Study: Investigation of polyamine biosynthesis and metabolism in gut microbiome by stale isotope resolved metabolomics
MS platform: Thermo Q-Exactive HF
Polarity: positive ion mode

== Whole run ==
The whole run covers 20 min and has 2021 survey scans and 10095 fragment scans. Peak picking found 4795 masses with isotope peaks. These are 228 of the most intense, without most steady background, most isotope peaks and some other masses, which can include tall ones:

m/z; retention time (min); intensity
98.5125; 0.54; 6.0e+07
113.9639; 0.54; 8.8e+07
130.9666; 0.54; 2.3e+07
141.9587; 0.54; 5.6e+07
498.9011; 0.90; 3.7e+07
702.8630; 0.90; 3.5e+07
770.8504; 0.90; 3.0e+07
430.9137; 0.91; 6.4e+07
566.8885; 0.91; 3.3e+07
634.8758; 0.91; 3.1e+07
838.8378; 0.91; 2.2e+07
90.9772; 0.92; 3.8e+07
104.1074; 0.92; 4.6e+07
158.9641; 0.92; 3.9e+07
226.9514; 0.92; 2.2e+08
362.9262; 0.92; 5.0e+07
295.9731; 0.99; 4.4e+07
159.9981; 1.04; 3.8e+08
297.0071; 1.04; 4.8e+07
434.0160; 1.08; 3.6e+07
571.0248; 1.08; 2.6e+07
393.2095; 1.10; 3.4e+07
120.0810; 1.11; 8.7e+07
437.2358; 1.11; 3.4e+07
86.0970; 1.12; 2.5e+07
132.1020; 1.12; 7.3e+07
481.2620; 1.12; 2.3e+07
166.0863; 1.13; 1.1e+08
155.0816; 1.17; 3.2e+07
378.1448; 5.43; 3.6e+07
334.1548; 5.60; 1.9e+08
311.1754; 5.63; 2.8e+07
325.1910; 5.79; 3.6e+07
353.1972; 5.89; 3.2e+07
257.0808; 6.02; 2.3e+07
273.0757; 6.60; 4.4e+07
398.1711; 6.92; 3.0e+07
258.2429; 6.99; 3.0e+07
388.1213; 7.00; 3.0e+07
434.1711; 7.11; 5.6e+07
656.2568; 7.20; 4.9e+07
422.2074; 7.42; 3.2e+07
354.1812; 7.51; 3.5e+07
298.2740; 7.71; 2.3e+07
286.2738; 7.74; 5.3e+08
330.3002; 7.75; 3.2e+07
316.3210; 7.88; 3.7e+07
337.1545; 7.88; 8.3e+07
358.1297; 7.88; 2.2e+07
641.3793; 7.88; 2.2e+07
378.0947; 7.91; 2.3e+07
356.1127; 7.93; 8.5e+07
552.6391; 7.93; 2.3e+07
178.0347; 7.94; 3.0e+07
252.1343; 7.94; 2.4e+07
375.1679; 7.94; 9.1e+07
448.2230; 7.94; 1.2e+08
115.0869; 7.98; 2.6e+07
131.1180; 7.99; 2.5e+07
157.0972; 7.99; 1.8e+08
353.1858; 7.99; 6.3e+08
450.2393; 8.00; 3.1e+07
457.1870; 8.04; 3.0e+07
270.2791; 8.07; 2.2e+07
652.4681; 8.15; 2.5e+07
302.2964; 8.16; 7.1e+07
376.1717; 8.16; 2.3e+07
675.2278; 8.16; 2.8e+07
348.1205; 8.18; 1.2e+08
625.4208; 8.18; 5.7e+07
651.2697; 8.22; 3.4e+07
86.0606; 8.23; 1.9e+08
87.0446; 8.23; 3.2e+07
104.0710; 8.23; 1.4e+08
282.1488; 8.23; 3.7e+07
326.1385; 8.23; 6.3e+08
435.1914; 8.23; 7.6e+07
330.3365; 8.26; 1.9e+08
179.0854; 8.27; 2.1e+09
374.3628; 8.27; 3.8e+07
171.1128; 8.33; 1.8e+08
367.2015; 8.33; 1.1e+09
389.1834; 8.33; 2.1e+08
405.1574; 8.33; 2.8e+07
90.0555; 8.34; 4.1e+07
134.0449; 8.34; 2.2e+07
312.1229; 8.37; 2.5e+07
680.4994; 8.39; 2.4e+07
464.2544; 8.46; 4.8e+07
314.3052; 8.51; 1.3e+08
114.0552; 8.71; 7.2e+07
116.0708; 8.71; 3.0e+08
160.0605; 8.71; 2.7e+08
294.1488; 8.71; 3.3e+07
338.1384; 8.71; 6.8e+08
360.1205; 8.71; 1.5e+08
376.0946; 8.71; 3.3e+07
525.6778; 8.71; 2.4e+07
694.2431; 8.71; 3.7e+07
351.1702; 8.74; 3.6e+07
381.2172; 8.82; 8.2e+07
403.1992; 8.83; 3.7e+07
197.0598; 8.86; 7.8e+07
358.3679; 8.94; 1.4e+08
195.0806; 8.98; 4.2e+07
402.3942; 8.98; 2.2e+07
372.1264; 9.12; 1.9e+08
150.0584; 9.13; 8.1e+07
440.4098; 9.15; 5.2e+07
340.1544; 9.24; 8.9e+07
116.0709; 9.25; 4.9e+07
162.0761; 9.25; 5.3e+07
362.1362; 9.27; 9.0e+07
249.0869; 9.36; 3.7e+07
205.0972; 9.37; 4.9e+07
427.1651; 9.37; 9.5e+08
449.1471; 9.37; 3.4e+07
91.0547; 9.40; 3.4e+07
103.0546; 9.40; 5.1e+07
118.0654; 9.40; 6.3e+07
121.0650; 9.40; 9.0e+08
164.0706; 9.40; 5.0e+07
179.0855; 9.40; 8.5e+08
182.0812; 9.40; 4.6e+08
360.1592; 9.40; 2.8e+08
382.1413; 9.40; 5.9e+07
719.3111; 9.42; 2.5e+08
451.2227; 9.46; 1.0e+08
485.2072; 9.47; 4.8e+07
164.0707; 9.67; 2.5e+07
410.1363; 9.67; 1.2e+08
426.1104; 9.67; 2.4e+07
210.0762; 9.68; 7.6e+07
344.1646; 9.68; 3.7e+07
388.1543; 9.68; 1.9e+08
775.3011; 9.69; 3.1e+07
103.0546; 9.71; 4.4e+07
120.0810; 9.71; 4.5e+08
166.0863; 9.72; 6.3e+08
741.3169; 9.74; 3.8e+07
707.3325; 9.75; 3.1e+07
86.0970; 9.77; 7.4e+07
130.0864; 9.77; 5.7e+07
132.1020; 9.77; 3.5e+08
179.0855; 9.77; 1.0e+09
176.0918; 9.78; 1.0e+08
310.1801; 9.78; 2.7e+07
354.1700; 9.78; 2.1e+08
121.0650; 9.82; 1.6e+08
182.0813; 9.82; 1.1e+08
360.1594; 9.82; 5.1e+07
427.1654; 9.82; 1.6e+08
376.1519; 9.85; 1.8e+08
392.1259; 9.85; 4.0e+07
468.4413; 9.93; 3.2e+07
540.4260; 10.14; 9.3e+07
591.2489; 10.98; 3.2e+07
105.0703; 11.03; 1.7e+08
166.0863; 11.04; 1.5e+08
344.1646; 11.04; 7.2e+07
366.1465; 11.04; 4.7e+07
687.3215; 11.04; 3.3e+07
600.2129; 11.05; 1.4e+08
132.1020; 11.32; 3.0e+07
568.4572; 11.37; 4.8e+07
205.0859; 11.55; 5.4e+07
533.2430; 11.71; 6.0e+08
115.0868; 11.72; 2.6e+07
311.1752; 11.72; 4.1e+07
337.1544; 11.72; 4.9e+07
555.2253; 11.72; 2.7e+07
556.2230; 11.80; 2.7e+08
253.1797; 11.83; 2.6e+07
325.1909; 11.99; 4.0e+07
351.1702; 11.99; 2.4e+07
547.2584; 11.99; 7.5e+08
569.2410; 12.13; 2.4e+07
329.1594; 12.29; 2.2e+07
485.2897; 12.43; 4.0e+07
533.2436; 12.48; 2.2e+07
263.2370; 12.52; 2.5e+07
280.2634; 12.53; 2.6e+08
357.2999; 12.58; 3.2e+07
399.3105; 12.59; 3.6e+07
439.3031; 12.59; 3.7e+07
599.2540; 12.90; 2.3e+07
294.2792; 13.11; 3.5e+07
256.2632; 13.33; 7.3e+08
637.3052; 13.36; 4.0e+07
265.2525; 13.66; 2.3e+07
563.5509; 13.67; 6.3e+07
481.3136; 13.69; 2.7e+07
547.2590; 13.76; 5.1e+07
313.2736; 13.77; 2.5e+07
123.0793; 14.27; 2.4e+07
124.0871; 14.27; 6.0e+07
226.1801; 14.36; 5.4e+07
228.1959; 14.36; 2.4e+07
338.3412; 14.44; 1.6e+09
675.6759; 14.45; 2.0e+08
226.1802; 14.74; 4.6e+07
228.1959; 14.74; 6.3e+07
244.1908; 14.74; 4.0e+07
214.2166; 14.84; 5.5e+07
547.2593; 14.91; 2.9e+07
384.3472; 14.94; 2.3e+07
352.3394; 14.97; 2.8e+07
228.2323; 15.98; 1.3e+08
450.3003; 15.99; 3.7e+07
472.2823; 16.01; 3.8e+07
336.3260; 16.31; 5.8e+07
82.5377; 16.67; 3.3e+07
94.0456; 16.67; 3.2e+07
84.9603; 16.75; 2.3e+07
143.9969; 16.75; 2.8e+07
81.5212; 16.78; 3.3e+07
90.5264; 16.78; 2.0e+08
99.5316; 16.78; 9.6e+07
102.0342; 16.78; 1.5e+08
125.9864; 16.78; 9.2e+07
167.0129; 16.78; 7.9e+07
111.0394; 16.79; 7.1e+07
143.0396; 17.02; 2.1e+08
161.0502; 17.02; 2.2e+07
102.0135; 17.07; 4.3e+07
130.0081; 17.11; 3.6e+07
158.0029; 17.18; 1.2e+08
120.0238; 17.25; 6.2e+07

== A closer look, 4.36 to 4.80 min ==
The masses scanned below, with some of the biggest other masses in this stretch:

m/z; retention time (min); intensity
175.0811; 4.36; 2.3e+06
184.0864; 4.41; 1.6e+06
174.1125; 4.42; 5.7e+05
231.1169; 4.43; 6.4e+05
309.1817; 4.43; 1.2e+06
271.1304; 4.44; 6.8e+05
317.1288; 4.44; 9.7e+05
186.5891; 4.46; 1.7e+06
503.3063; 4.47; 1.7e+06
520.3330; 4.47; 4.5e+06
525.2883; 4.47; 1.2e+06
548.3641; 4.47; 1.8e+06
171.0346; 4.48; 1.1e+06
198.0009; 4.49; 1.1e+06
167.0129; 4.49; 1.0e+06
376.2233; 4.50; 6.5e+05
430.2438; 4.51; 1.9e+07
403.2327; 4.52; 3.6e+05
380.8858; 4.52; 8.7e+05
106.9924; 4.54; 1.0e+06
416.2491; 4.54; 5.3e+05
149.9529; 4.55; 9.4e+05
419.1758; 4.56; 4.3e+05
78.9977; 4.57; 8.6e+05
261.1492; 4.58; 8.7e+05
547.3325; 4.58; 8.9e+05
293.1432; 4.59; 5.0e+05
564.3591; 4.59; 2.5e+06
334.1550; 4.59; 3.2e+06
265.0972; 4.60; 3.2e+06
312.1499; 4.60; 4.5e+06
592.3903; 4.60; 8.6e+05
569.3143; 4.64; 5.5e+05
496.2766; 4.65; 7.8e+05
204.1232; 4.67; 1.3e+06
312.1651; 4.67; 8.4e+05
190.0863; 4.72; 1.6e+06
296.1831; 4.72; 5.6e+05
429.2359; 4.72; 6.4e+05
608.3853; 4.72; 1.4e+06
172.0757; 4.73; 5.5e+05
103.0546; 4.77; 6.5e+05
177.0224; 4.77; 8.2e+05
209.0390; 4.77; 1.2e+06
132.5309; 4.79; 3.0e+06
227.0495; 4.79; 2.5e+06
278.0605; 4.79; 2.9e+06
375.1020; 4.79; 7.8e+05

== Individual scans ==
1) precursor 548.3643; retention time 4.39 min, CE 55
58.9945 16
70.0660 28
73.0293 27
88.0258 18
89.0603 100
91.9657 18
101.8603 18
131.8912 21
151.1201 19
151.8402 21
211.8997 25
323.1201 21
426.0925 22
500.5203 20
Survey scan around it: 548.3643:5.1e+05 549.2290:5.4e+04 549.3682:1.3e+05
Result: Composition C24H54NO12+; not identified further. A better scan would help confirm this. Much of the strong signal is not assigned to this ion.

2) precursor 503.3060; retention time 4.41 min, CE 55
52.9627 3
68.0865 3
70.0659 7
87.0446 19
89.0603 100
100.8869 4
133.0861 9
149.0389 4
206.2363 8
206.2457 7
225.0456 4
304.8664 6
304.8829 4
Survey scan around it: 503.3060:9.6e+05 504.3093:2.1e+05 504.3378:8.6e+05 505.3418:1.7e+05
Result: Likely undecaethylene glycol, OCCOCCOCCOCCOCCOCCOCCOCCOCCOCCOCCO (C22H46O12, [M+H]+). A better scan would help confirm this. Estimated probability 0.72.
Structure candidates for C22H46O12 [M+H]+, most likely first: undecaethylene glycol, OCCOCCOCCOCCOCCOCCOCCOCCOCCOCCOCCO: 0.72; something else: 0.28

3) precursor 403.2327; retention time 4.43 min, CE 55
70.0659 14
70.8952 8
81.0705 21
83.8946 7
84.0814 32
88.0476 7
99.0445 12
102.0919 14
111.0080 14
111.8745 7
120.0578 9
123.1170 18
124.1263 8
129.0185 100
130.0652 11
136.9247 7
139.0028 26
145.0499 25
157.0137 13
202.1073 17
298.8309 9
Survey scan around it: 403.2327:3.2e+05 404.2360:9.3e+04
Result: Small ions: 145.0499 C6H9O4+, 123.1170 C9H15+, 84.0814 C5H10N+, 81.0705 C6H9+, 70.0659 C4H8N+. Commonly read as 84.0814 (lysine or pipecolate immonium), though other structures fit.

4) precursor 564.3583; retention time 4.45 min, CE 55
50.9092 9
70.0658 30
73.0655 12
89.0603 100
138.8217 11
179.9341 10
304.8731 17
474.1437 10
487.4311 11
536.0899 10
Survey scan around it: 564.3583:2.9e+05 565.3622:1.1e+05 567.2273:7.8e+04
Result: Composition C24H54NO13+; not identified further. Estimated probability 0.94. Likely class: Organooxygen compounds. A better scan would help confirm this.

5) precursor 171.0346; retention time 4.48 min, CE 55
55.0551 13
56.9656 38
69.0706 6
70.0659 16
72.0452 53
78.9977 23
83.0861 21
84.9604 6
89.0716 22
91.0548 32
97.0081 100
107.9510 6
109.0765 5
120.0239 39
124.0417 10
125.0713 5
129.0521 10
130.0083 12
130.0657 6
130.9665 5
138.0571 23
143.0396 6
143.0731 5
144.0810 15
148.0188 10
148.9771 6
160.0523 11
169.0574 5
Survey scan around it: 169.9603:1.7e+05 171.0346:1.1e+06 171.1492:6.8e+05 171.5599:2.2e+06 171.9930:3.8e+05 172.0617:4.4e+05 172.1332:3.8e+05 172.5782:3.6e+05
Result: Small ions: 91.0548 C7H7+. Commonly read as 91.0548 (benzyl or tropylium), though other structures fit. The spectrum may be mixed.

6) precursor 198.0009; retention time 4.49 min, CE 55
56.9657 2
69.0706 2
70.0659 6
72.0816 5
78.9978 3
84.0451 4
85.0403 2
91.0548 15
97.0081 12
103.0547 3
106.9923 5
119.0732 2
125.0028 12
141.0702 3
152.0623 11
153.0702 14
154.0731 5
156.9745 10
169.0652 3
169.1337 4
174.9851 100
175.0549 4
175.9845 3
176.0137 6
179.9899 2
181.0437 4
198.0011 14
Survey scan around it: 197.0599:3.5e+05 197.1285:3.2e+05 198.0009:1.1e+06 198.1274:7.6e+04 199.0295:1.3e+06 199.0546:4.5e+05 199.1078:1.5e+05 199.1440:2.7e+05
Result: Reads as calcium adduct ion (CaC5H8N3OS+). Estimated probability 0.57.

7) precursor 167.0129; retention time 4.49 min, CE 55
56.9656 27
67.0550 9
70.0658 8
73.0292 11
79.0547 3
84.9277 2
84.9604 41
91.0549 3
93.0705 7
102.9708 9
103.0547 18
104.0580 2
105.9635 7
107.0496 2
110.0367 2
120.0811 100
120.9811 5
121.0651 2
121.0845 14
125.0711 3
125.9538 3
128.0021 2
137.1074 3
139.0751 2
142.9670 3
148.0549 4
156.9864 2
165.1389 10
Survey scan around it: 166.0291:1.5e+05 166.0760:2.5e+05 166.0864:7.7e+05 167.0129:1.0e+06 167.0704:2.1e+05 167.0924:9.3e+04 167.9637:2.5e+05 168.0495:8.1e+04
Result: Small ions: 73.0292 C3H5O2+.

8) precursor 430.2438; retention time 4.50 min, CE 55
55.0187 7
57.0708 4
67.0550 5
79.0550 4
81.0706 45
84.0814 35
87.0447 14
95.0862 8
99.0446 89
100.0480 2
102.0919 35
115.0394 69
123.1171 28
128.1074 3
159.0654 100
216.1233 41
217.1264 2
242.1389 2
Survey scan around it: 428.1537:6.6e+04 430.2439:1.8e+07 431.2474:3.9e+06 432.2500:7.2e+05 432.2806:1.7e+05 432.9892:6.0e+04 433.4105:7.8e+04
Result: Fragment formulas: 216.1233 C10H18NO4+, 159.0654 C7H11O4+, 115.0394 C5H7O3+, 99.0446 C5H7O2+, 84.0814 C5H10N+, 81.0706 C6H9+. Tentatively COC(=O)CCC(=O)OCCN1C(C)(C)CC(OC(=O)CCC(=O)OC)CC1(C)C or a related isomer (C21H35NO8, [M+H]+). Estimated probability 0.52.
Structure candidates for C21H35NO8 [M+H]+, most likely first: COC(=O)CCC(=O)OCCN1C(C)(C)CC(OC(=O)CCC(=O)OC)CC1(C)C: 0.47; something else: 0.53

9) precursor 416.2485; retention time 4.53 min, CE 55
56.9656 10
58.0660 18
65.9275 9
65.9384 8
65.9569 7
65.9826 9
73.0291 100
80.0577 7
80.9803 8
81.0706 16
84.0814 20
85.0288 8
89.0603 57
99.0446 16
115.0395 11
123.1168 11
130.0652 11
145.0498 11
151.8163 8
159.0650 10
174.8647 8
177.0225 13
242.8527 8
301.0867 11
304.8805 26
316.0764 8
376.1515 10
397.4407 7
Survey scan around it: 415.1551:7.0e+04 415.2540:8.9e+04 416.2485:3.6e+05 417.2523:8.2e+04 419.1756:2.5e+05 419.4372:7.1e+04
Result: Small ions: 99.0446 C5H7O2+, 89.0603 C4H9O2+, 84.0814 C5H10N+, 81.0706 C6H9+, 73.0291 C3H5O2+. Commonly read as 89.0603 (polyethylene glycol unit), 84.0814 (lysine or pipecolate immonium), though other structures fit. Tentative formulas, best first: C17H38NO10+, score 0.26.

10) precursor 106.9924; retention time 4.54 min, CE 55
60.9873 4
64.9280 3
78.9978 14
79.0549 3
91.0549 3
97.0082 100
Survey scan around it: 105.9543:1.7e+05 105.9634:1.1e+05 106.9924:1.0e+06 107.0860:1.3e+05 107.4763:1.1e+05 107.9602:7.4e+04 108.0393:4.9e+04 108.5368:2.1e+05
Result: Reads as aluminium adduct ion (AlCH4O4+). Estimated probability 0.80.

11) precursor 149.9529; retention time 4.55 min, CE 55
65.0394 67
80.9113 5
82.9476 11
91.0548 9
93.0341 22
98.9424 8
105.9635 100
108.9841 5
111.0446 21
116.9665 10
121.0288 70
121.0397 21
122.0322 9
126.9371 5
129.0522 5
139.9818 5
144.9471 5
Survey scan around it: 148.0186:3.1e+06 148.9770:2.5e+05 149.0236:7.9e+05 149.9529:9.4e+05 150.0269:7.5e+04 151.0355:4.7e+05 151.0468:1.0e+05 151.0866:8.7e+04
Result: Neutral losses: CO2 to 105.9635.

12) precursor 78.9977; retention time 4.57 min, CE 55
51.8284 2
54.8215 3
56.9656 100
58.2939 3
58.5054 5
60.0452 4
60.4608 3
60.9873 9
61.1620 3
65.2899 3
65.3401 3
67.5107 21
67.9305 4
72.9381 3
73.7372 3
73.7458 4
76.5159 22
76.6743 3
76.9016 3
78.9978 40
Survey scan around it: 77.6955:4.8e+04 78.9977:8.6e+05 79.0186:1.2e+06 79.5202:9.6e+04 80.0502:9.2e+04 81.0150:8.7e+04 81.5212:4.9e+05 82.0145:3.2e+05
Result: Likely inorganic or metal-containing ion. Estimated probability 0.80. The spectrum may be mixed.

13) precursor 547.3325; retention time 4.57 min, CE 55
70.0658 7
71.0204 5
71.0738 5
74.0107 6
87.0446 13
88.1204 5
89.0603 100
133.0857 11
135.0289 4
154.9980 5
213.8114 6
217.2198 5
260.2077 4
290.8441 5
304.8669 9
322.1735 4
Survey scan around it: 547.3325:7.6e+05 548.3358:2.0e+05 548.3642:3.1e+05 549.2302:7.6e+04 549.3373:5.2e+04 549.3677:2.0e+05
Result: Ion formula probably C24H51O13+. Another ion of the same compound would help confirm this. Estimated probability 0.84.

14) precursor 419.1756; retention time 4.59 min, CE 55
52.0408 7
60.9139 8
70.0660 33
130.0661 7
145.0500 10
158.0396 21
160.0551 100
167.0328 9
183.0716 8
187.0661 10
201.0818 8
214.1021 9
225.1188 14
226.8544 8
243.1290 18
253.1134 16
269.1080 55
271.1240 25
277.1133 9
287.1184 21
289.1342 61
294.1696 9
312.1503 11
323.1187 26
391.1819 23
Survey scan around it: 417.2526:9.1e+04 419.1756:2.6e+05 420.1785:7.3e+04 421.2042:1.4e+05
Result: Neutral losses: CO to 391.1819. Small ions: 145.0500 C6H9O4+, 130.0661 C9H8N+.

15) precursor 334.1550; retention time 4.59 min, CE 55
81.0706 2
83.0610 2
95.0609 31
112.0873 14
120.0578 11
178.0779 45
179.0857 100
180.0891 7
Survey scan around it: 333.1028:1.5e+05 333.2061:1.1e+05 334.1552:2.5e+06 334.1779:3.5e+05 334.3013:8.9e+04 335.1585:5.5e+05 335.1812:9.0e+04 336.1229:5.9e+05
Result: Likely formula C20H19N3O2 ([M+H]+, ion C20H20N3O2+). Estimated probability 0.99. Likely class: Fluorenes.

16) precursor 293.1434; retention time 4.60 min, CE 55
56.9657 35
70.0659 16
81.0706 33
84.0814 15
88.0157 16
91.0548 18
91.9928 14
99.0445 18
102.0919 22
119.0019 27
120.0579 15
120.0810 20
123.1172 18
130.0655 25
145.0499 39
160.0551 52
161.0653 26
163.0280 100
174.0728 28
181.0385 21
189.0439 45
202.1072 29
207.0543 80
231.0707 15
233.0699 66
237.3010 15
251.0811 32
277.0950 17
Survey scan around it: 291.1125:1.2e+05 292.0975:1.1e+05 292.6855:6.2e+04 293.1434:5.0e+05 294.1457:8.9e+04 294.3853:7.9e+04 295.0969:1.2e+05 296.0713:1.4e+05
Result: Small ions: 145.0499 C6H9O4+, 130.0655 C9H8N+, 120.0810 C8H10N+, 102.0919 C5H12NO+, 81.0706 C6H9+. Commonly read as 130.0655 (indole methylene), 120.0810 (phenylalanine immonium), though other structures fit.

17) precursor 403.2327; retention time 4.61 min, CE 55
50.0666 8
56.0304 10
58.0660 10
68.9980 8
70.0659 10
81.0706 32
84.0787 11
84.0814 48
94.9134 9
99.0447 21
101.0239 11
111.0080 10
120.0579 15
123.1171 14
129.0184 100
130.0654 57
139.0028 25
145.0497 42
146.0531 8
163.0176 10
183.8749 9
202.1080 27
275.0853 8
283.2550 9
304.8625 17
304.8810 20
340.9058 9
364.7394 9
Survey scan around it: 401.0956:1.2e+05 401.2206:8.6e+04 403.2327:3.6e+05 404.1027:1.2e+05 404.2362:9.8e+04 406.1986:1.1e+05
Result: Small ions: 130.0654 C9H8N+, 123.1171 C9H15+, 99.0447 C5H7O2+, 84.0814 C5H10N+, 81.0706 C6H9+. Commonly read as 130.0654 (indole methylene), 84.0814 (lysine or pipecolate immonium), though other structures fit.

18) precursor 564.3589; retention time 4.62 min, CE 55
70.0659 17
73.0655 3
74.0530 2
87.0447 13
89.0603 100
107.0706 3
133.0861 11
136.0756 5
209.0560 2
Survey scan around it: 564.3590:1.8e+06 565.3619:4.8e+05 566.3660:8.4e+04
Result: Peaks explained: 89.0603 C4H9O2+, 87.0447 C4H7O2+. Tentatively dodecaethylene glycol, OCCOCCOCCOCCOCCOCCOCCOCCOCCOCCOCCOCCO (C24H50O13, [M+NH4]+). Estimated probability 0.60. Likely class: Organooxygen compounds.
Structure candidates for C24H50O13 [M+NH4]+, most likely first: dodecaethylene glycol, OCCOCCOCCOCCOCCOCCOCCOCCOCCOCCOCCOCCO: 0.60; something else: 0.40

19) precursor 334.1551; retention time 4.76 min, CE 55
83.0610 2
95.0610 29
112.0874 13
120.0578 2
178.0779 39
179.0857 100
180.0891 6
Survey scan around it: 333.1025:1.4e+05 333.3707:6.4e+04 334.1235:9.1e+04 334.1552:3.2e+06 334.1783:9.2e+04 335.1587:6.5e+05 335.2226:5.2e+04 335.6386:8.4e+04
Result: Fragments: 179.0857 C14H11+, 112.0874 C5H10N3+, 95.0610 C5H7N2+. Likely formula C20H19N3O2 ([M+H]+, ion C20H20N3O2+). Estimated probability 0.99. Likely class: Fluorenes.

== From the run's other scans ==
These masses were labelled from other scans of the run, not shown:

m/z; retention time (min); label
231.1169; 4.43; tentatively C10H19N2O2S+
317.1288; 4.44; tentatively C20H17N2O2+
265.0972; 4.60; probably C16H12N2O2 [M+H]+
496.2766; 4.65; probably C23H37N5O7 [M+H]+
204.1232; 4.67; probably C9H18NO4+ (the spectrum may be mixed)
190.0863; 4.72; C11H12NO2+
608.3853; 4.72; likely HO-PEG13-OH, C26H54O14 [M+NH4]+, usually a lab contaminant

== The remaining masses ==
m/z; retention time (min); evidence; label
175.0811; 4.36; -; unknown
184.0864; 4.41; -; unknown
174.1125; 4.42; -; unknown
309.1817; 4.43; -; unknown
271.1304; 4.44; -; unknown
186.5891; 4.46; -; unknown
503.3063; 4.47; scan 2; likely undecaethylene glycol, C22H46O12 [M+H]+, usually a lab contaminant
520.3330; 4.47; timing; probably [M+NH4]+ of the molecule that gives 503.3063 (likely undecaethylene glycol), usually a lab contaminant
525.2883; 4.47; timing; probably [M+Na]+ of the molecule that gives 503.3063 (likely undecaethylene glycol), usually a lab contaminant
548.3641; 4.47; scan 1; probably C24H54NO12+ (the spectrum may be mixed)
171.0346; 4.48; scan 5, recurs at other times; unknown (perhaps background, or a peak's tail)
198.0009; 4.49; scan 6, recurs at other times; probably a calcium adduct ion (perhaps background, or a peak's tail)
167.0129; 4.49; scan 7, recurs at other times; unknown (perhaps background, or a peak's tail)
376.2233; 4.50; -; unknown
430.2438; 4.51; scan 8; tentatively COC(=O)CCC(=O)OCCN1C(C)(C)CC(OC(=O)CCC(=O)OC)CC1(C)C or an isomer, C21H35NO8 [M+H]+, usually a lab contaminant
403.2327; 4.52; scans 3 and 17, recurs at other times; unknown (perhaps background, or a peak's tail)
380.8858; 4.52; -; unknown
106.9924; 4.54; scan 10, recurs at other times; probably an aluminium adduct ion (perhaps background, or a peak's tail)
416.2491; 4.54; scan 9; unknown
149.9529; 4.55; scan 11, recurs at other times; unknown (perhaps background, or a peak's tail)
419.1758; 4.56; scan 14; unknown
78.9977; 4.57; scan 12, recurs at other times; probably an inorganic or metal-containing ion (perhaps background, or a peak's tail)
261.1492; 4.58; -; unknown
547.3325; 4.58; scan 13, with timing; probably [M+H]+ of the molecule that gives 564.3591 (tentatively dodecaethylene glycol), usually a lab contaminant
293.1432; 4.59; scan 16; unknown
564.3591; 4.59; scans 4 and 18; tentatively dodecaethylene glycol, C24H50O13 [M+NH4]+, usually a lab contaminant
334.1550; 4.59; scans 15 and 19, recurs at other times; probably C20H19N3O2 [M+H]+ (perhaps background, or a peak's tail)
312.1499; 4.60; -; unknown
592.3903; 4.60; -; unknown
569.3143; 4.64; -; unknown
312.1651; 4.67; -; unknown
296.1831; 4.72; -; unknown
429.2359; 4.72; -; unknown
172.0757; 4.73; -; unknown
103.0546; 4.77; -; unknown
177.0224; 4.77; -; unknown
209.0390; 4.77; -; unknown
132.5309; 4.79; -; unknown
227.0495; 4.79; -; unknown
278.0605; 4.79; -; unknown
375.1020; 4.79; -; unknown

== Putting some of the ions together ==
- At 4.47 min, 3 masses probably come from one molecule, likely undecaethylene glycol (C22H46O12), usually a lab contaminant: 503.3063 [M+H]+, 525.2883 [M+Na]+ and 520.3330 [M+NH4]+.
- At 4.59 min, 2 masses probably come from one molecule, tentatively dodecaethylene glycol (C24H50O13), usually a lab contaminant: 564.3591 [M+NH4]+ and 547.3325 [M+H]+.